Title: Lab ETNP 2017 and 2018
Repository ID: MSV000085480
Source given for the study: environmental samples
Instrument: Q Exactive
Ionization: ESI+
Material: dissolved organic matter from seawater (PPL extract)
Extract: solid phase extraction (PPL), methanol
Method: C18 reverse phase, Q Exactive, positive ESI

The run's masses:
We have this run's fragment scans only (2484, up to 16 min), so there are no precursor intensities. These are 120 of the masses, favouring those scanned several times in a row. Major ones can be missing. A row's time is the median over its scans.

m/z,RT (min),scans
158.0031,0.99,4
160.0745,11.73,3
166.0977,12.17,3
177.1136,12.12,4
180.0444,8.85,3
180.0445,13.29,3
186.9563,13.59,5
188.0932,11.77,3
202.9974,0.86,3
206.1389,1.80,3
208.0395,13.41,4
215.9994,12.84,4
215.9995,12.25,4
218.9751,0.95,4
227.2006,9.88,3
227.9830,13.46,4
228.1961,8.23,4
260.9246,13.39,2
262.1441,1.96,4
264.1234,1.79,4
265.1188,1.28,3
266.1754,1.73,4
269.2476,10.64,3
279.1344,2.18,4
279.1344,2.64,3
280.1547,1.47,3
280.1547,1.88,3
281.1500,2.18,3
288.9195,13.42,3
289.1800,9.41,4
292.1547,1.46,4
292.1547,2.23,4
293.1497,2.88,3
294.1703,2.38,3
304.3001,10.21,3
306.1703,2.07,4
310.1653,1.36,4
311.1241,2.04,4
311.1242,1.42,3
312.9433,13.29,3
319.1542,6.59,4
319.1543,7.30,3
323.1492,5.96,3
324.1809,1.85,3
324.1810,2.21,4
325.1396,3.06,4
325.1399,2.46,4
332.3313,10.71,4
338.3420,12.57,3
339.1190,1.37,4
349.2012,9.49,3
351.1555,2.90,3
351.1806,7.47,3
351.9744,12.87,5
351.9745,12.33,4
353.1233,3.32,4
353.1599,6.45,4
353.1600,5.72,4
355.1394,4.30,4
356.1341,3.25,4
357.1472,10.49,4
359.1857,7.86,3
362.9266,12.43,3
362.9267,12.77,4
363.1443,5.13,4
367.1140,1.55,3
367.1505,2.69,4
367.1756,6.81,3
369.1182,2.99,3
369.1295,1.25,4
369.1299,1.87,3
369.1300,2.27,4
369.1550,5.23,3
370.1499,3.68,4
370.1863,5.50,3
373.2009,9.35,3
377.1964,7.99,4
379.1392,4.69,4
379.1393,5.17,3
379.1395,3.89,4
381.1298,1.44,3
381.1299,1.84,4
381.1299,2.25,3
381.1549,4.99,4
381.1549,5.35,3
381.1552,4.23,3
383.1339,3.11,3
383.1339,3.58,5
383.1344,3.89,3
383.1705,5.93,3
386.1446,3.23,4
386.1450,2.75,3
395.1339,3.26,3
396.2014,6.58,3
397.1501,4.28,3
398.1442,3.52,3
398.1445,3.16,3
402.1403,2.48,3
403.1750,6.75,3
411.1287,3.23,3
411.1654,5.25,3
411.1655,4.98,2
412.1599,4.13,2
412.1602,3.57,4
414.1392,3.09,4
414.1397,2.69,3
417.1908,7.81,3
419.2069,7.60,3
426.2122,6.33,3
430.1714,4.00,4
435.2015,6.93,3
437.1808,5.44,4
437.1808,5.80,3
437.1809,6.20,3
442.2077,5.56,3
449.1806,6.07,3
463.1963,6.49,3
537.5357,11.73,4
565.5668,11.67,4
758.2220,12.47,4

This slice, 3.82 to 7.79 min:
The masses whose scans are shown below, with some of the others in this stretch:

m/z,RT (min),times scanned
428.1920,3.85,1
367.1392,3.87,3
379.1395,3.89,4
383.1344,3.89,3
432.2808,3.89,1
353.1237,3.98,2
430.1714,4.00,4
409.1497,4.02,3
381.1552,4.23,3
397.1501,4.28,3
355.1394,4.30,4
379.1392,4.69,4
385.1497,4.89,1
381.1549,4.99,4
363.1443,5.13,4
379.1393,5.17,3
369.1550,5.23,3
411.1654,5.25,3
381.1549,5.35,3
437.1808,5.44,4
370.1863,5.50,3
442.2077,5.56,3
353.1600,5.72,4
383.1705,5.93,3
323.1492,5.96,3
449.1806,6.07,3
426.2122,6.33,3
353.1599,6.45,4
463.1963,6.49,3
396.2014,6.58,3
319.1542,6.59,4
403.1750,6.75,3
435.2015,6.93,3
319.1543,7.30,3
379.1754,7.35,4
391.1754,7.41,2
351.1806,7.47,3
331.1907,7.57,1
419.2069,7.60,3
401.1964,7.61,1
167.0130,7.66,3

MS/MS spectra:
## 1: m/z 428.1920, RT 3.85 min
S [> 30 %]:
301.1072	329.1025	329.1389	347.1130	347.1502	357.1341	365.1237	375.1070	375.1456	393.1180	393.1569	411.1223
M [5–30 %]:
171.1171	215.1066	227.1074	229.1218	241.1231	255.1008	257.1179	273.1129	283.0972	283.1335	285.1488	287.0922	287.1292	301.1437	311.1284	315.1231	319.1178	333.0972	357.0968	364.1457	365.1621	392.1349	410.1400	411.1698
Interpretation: C20H30NO9+; most likely C20H26O9 as [M+NH4]+. No structure assigned.
Annotated peaks: 365.1237 = C18H21O8+ | 357.1341 = C20H21O6+ | 347.1502 = C19H23O6+ | 347.1130 = C18H19O7+ | 333.0972 = C17H17O7+ | 329.1389 = C19H21O5+ | 329.1025 = C18H17O6+ | 319.1178 = C17H19O6+ | 315.1231 = C18H19O5+ | 311.1284 = C19H19O4+ | 301.1437 = C18H21O4+ | 301.1072 = C17H17O5+ | 285.1488 = C18H21O3+ | 283.1335 = C18H19O3+ | 283.0972 = C17H15O4+ | 229.1218 = C15H17O2+ | 227.1074 = C15H15O2+ | 215.1066 = C14H15O2+ | 171.1171 = C13H15+

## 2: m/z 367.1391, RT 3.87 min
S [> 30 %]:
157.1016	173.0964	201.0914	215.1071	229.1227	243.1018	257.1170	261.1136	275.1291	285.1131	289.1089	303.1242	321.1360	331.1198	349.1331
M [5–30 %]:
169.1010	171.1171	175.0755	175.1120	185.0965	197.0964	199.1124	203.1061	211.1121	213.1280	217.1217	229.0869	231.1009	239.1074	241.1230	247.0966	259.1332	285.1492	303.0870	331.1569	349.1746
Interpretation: Losses from the precursor: CH2O2 + H2O to 303.1242. Fragments with one fitting formula: 171.1171 C13H15+, 169.1010 C13H13+, 157.1016 C12H13+.

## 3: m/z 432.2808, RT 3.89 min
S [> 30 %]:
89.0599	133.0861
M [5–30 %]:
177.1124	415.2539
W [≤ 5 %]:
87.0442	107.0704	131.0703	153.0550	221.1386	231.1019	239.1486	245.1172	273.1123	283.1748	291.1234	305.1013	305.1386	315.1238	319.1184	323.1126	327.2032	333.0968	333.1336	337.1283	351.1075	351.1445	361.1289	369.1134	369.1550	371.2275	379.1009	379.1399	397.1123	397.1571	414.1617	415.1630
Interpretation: Likely Nonaethylene glycol, OCCOCCOCCOCCOCCOCCOCCOCCOCCO (C18H38O10, [M+NH4]+).
Possible structures for C18H38O10 [M+NH4]+ (probability): Nonaethylene glycol, OCCOCCOCCOCCOCCOCCOCCOCCOCCO: 86% | other: 14%
Annotated peaks: 415.2539 = C18H39O10+ | 177.1124 = C8H17O4+ (*CCOCCOCCOCCO) | 133.0861 = C6H13O3+ (*CCOCCOCCO) | 89.0599 = C4H9O2+ (*CCOCCO) | 87.0442 = C4H7O2+

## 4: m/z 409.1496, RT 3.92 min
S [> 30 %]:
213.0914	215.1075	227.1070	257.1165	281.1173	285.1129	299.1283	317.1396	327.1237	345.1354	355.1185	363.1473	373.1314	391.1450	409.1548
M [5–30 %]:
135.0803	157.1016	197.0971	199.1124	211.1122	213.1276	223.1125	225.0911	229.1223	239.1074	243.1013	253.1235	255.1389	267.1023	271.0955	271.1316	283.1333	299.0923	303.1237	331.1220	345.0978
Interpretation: Losses from the precursor: 3 H2O to 355.1185. Fragments with one fitting formula: 157.1016 C12H13+, 135.0803 C9H11O+.

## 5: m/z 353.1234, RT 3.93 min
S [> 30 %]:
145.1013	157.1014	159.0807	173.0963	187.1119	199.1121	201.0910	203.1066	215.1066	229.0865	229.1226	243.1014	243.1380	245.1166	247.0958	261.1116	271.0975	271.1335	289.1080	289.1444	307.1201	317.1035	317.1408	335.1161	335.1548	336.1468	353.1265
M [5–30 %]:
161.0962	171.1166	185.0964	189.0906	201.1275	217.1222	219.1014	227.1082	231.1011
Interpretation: Losses from the precursor: 2 H2O to 317.1035, CH2O2 + H2O to 289.1080. Fragments with one fitting formula: 157.1014 C12H13+, 145.1013 C11H13+.

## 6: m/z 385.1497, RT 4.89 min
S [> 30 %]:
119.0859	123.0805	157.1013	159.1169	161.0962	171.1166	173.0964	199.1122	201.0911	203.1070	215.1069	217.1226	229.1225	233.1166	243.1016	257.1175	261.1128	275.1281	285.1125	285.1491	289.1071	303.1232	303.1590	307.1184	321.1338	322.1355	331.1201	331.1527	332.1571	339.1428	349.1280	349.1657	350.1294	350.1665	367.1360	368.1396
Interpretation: C18H25O9+; most likely C18H24O9 as [M+H]+. No structure assigned.
Annotated peaks: 349.1280 = C18H21O7+ | 321.1338 = C17H21O6+ | 307.1184 = C16H19O6+ | 303.1232 = C17H19O5+ | 289.1071 = C16H17O5+ | 285.1125 = C17H17O4+ | 275.1281 = C16H19O4+ | 261.1128 = C15H17O4+ | 257.1175 = C16H17O3+ | 243.1016 = C15H15O3+ | 233.1166 = C14H17O3+ | 229.1225 = C15H17O2+ | 217.1226 = C14H17O2+ | 215.1069 = C14H15O2+ | 203.1070 = C13H15O2+ | 201.0911 = C13H13O2+ | 199.1122 = C14H15O+ | 173.0964 = C12H13O+ | 171.1166 = C13H15+ | 161.0962 = C11H13O+ | 159.1169 = C12H15+ | 157.1013 = C12H13+ | 123.0805 = C8H11O+ | 119.0859 = C9H11+

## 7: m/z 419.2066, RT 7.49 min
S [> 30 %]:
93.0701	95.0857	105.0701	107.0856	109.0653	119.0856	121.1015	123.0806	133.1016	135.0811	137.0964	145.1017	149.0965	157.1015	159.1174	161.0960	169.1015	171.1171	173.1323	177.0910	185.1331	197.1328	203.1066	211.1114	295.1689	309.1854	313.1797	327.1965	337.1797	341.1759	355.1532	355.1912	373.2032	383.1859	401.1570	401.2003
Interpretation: C23H31O7+; most likely C23H30O7 as [M+H]+. No structure assigned.
Annotated peaks: 383.1859 = C23H27O5+ | 355.1912 = C22H27O4+ | 341.1759 = C21H25O4+ | 337.1797 = C22H25O3+ | 327.1965 = C21H27O3+ | 313.1797 = C20H25O3+ | 309.1854 = C21H25O2+ | 295.1689 = C20H23O2+ | 211.1114 = C15H15O+ | 203.1066 = C13H15O2+ | 197.1328 = C15H17+ | 185.1331 = C14H17+ | 177.0910 = C11H13O2+ | 173.1323 = C13H17+ | 171.1171 = C13H15+ | 169.1015 = C13H13+ | 161.0960 = C11H13O+ | 159.1174 = C12H15+ | 157.1015 = C12H13+ | 149.0965 = C10H13O+ | 145.1017 = C11H13+ | 137.0964 = C9H13O+ | 135.0811 = C9H11O+ | 133.1016 = C10H13+ | 123.0806 = C8H11O+ | 121.1015 = C9H13+ | 119.0856 = C9H11+ | 109.0653 = C7H9O+ | 107.0856 = C8H11+ | 105.0701 = C8H9+ | 95.0857 = C7H11+ | 93.0701 = C7H9+

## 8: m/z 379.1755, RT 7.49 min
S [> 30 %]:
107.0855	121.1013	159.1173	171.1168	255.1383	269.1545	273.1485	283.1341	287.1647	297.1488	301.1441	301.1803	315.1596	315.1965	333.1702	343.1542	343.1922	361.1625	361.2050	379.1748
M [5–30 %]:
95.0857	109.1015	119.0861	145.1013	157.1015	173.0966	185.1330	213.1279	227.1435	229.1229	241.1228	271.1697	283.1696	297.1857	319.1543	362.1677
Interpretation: C20H27O7+; most likely C20H26O7 as [M+H]+. No structure assigned.
Annotated peaks: 379.1748 = C20H27O7+ (precursor) | 343.1542 = C20H23O5+ | 333.1702 = C19H25O5+ | 319.1543 = C18H23O5+ | 315.1596 = C19H23O4+ | 301.1803 = C19H25O3+ | 301.1441 = C18H21O4+ | 297.1488 = C19H21O3+ | 287.1647 = C18H23O3+ | 283.1696 = C19H23O2+ | 283.1341 = C18H19O3+ | 273.1485 = C17H21O3+ | 271.1697 = C18H23O2+ | 269.1545 = C18H21O2+ | 255.1383 = C17H19O2+ | 241.1228 = C16H17O2+ | 229.1229 = C15H17O2+ | 227.1435 = C16H19O+ | 213.1279 = C15H17O+ | 185.1330 = C14H17+ | 173.0966 = C12H13O+ | 171.1168 = C13H15+ | 159.1173 = C12H15+ | 157.1015 = C12H13+ | 145.1013 = C11H13+ | 121.1013 = C9H13+ | 119.0861 = C9H11+ | 109.1015 = C8H13+ | 107.0855 = C8H11+ | 95.0857 = C7H11+

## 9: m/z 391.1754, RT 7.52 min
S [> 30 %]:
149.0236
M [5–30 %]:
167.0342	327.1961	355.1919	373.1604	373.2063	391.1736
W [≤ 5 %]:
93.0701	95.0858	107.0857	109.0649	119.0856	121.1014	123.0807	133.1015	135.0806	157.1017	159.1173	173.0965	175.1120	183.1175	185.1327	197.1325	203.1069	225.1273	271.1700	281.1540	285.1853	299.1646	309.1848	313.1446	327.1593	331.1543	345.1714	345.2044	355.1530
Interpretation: C21H27O7+; most likely C21H26O7 as [M+H]+. No structure assigned.
Annotated peaks: 391.1736 = C21H27O7+ (precursor) | 167.0342 = C8H7O4+ | 149.0236 = C8H5O3+

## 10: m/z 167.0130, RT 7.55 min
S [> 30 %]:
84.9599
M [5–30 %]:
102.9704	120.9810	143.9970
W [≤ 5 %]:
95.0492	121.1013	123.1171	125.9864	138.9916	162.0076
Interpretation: Likely inorganic or metal-containing ion.

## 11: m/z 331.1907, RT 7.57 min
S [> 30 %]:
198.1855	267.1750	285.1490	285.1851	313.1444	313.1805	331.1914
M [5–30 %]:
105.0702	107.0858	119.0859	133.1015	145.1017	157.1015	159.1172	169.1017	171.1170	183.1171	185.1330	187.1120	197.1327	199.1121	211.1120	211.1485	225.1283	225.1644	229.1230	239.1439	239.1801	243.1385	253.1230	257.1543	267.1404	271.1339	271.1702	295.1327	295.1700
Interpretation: Composition C20H27O4+; not identified further.
Annotated peaks: 331.1914 = C20H27O4+ (precursor) | 313.1805 = C20H25O3+ | 295.1700 = C20H23O2+ | 285.1851 = C19H25O2+ | 285.1490 = C18H21O3+ | 271.1702 = C18H23O2+ | 271.1339 = C17H19O3+ | 267.1750 = C19H23O+ | 257.1543 = C17H21O2+ | 253.1230 = C17H17O2+ | 243.1385 = C16H19O2+ | 239.1801 = C18H23+ | 239.1439 = C17H19O+ | 229.1230 = C15H17O2+ | 225.1644 = C17H21+ | 225.1283 = C16H17O+ | 211.1485 = C16H19+ | 211.1120 = C15H15O+ | 199.1121 = C14H15O+ | 197.1327 = C15H17+ | 187.1120 = C13H15O+ | 185.1330 = C14H17+ | 183.1171 = C14H15+ | 171.1170 = C13H15+ | 169.1017 = C13H13+ | 159.1172 = C12H15+ | 157.1015 = C12H13+ | 145.1017 = C11H13+ | 133.1015 = C10H13+ | 119.0859 = C9H11+ | 107.0858 = C8H11+ | 105.0702 = C8H9+

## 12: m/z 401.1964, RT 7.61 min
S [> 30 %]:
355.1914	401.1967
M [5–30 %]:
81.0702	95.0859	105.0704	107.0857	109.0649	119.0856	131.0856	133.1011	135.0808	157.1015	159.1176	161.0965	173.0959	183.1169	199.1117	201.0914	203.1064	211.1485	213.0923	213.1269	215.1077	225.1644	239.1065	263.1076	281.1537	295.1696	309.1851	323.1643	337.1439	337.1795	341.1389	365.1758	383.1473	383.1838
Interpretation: Elutes with scan 7, and together they fit one molecule, C23H30O7, as [M+H]+ there and [M+H-H2O]+ here. That would make the ion C23H29O6+.
Annotated peaks: 401.1967 = C23H29O6+ (precursor) | 365.1758 = C23H25O4+ | 355.1914 = C22H27O4+ | 341.1389 = C20H21O5+ | 337.1795 = C22H25O3+ | 337.1439 = C21H21O4+ | 323.1643 = C21H23O3+ | 309.1851 = C21H25O2+ | 295.1696 = C20H23O2+ | 281.1537 = C19H21O2+ | 239.1065 = C16H15O2+ | 225.1644 = C17H21+ | 215.1077 = C14H15O2+ | 213.1269 = C15H17O+ | 211.1485 = C16H19+ | 203.1064 = C13H15O2+ | 201.0914 = C13H13O2+ | 199.1117 = C14H15O+ | 183.1169 = C14H15+ | 173.0959 = C12H13O+ | 161.0965 = C11H13O+ | 159.1176 = C12H15+ | 157.1015 = C12H13+ | 135.0808 = C9H11O+ | 133.1011 = C10H13+ | 131.0856 = C10H11+ | 119.0856 = C9H11+ | 109.0649 = C7H9O+ | 107.0857 = C8H11+ | 105.0704 = C8H9+ | 95.0859 = C7H11+ | 81.0702 = C6H9+

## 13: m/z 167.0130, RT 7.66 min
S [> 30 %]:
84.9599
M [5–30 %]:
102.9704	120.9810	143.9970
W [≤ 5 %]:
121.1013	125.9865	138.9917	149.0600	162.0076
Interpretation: Likely inorganic or metal-containing ion.

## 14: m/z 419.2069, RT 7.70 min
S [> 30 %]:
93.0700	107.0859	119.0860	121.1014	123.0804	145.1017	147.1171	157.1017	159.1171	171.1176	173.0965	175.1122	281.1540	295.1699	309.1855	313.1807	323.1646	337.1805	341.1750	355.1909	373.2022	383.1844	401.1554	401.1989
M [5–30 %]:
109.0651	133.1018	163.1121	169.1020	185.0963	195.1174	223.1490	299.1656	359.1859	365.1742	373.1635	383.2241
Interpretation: Losses from the precursor: CH2O2 to 373.2022, C2H4O2 to 359.1859, CH2O2 + H2O to 355.1909. Fragments with one fitting formula: 163.1121 C11H15O+, 159.1171 C12H15+, 157.1017 C12H13+, 147.1171 C11H15+, 145.1017 C11H13+, 133.1018 C10H13+, 123.0804 C8H11O+, 121.1014 C9H13+, 119.0860 C9H11+, 109.0651 C7H9O+, 107.0859 C8H11+, 93.0700 C7H9+.

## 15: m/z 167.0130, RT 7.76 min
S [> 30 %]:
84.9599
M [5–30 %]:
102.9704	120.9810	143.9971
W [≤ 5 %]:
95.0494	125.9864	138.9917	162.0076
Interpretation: Likely inorganic or metal-containing ion.

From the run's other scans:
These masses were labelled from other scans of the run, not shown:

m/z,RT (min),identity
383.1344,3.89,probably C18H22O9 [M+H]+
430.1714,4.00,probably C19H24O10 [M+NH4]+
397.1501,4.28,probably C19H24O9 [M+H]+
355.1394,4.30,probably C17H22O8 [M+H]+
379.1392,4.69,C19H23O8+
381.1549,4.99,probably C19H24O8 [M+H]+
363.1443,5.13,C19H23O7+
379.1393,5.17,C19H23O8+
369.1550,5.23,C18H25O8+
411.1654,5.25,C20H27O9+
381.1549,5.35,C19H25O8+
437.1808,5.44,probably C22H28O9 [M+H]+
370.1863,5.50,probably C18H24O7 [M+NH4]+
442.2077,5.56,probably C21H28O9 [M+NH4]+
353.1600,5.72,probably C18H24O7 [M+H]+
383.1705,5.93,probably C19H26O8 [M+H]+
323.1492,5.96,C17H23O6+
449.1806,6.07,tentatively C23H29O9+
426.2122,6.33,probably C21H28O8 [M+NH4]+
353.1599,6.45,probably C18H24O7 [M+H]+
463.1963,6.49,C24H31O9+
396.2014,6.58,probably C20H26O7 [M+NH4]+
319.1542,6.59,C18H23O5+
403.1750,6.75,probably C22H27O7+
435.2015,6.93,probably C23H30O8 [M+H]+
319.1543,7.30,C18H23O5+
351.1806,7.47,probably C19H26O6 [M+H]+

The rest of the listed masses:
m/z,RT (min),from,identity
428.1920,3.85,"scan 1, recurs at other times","probably C20H26O9 [M+NH4]+ (perhaps background, or a peak's tail)"
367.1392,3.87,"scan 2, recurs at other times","not assigned (perhaps background, or a peak's tail)"
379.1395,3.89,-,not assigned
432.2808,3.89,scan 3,"likely Nonaethylene glycol, C18H38O10 [M+NH4]+, usually a lab contaminant"
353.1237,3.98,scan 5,not assigned
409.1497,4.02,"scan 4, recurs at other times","not assigned (perhaps background, or a peak's tail)"
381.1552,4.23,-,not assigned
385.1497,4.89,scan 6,probably C18H24O9 [M+H]+
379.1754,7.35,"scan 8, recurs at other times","probably C20H26O7 [M+H]+ (perhaps background, or a peak's tail)"
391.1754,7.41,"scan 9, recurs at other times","probably C21H26O7 [M+H]+ (perhaps background, or a peak's tail)"
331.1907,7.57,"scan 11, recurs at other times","C20H27O4+ (perhaps background, or a peak's tail)"
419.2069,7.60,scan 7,probably C23H30O7 [M+H]+
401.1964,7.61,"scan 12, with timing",probably [M+H-H2O]+ of the molecule that gives 419.2069 (C23H30O7)
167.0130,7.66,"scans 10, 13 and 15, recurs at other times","probably an inorganic or metal-containing ion (perhaps background, or a peak's tail)"

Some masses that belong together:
- At 7.60 min, 2 masses probably come from one molecule, C23H30O7: 419.2069 [M+H]+ and 401.1964 [M+H-H2O]+.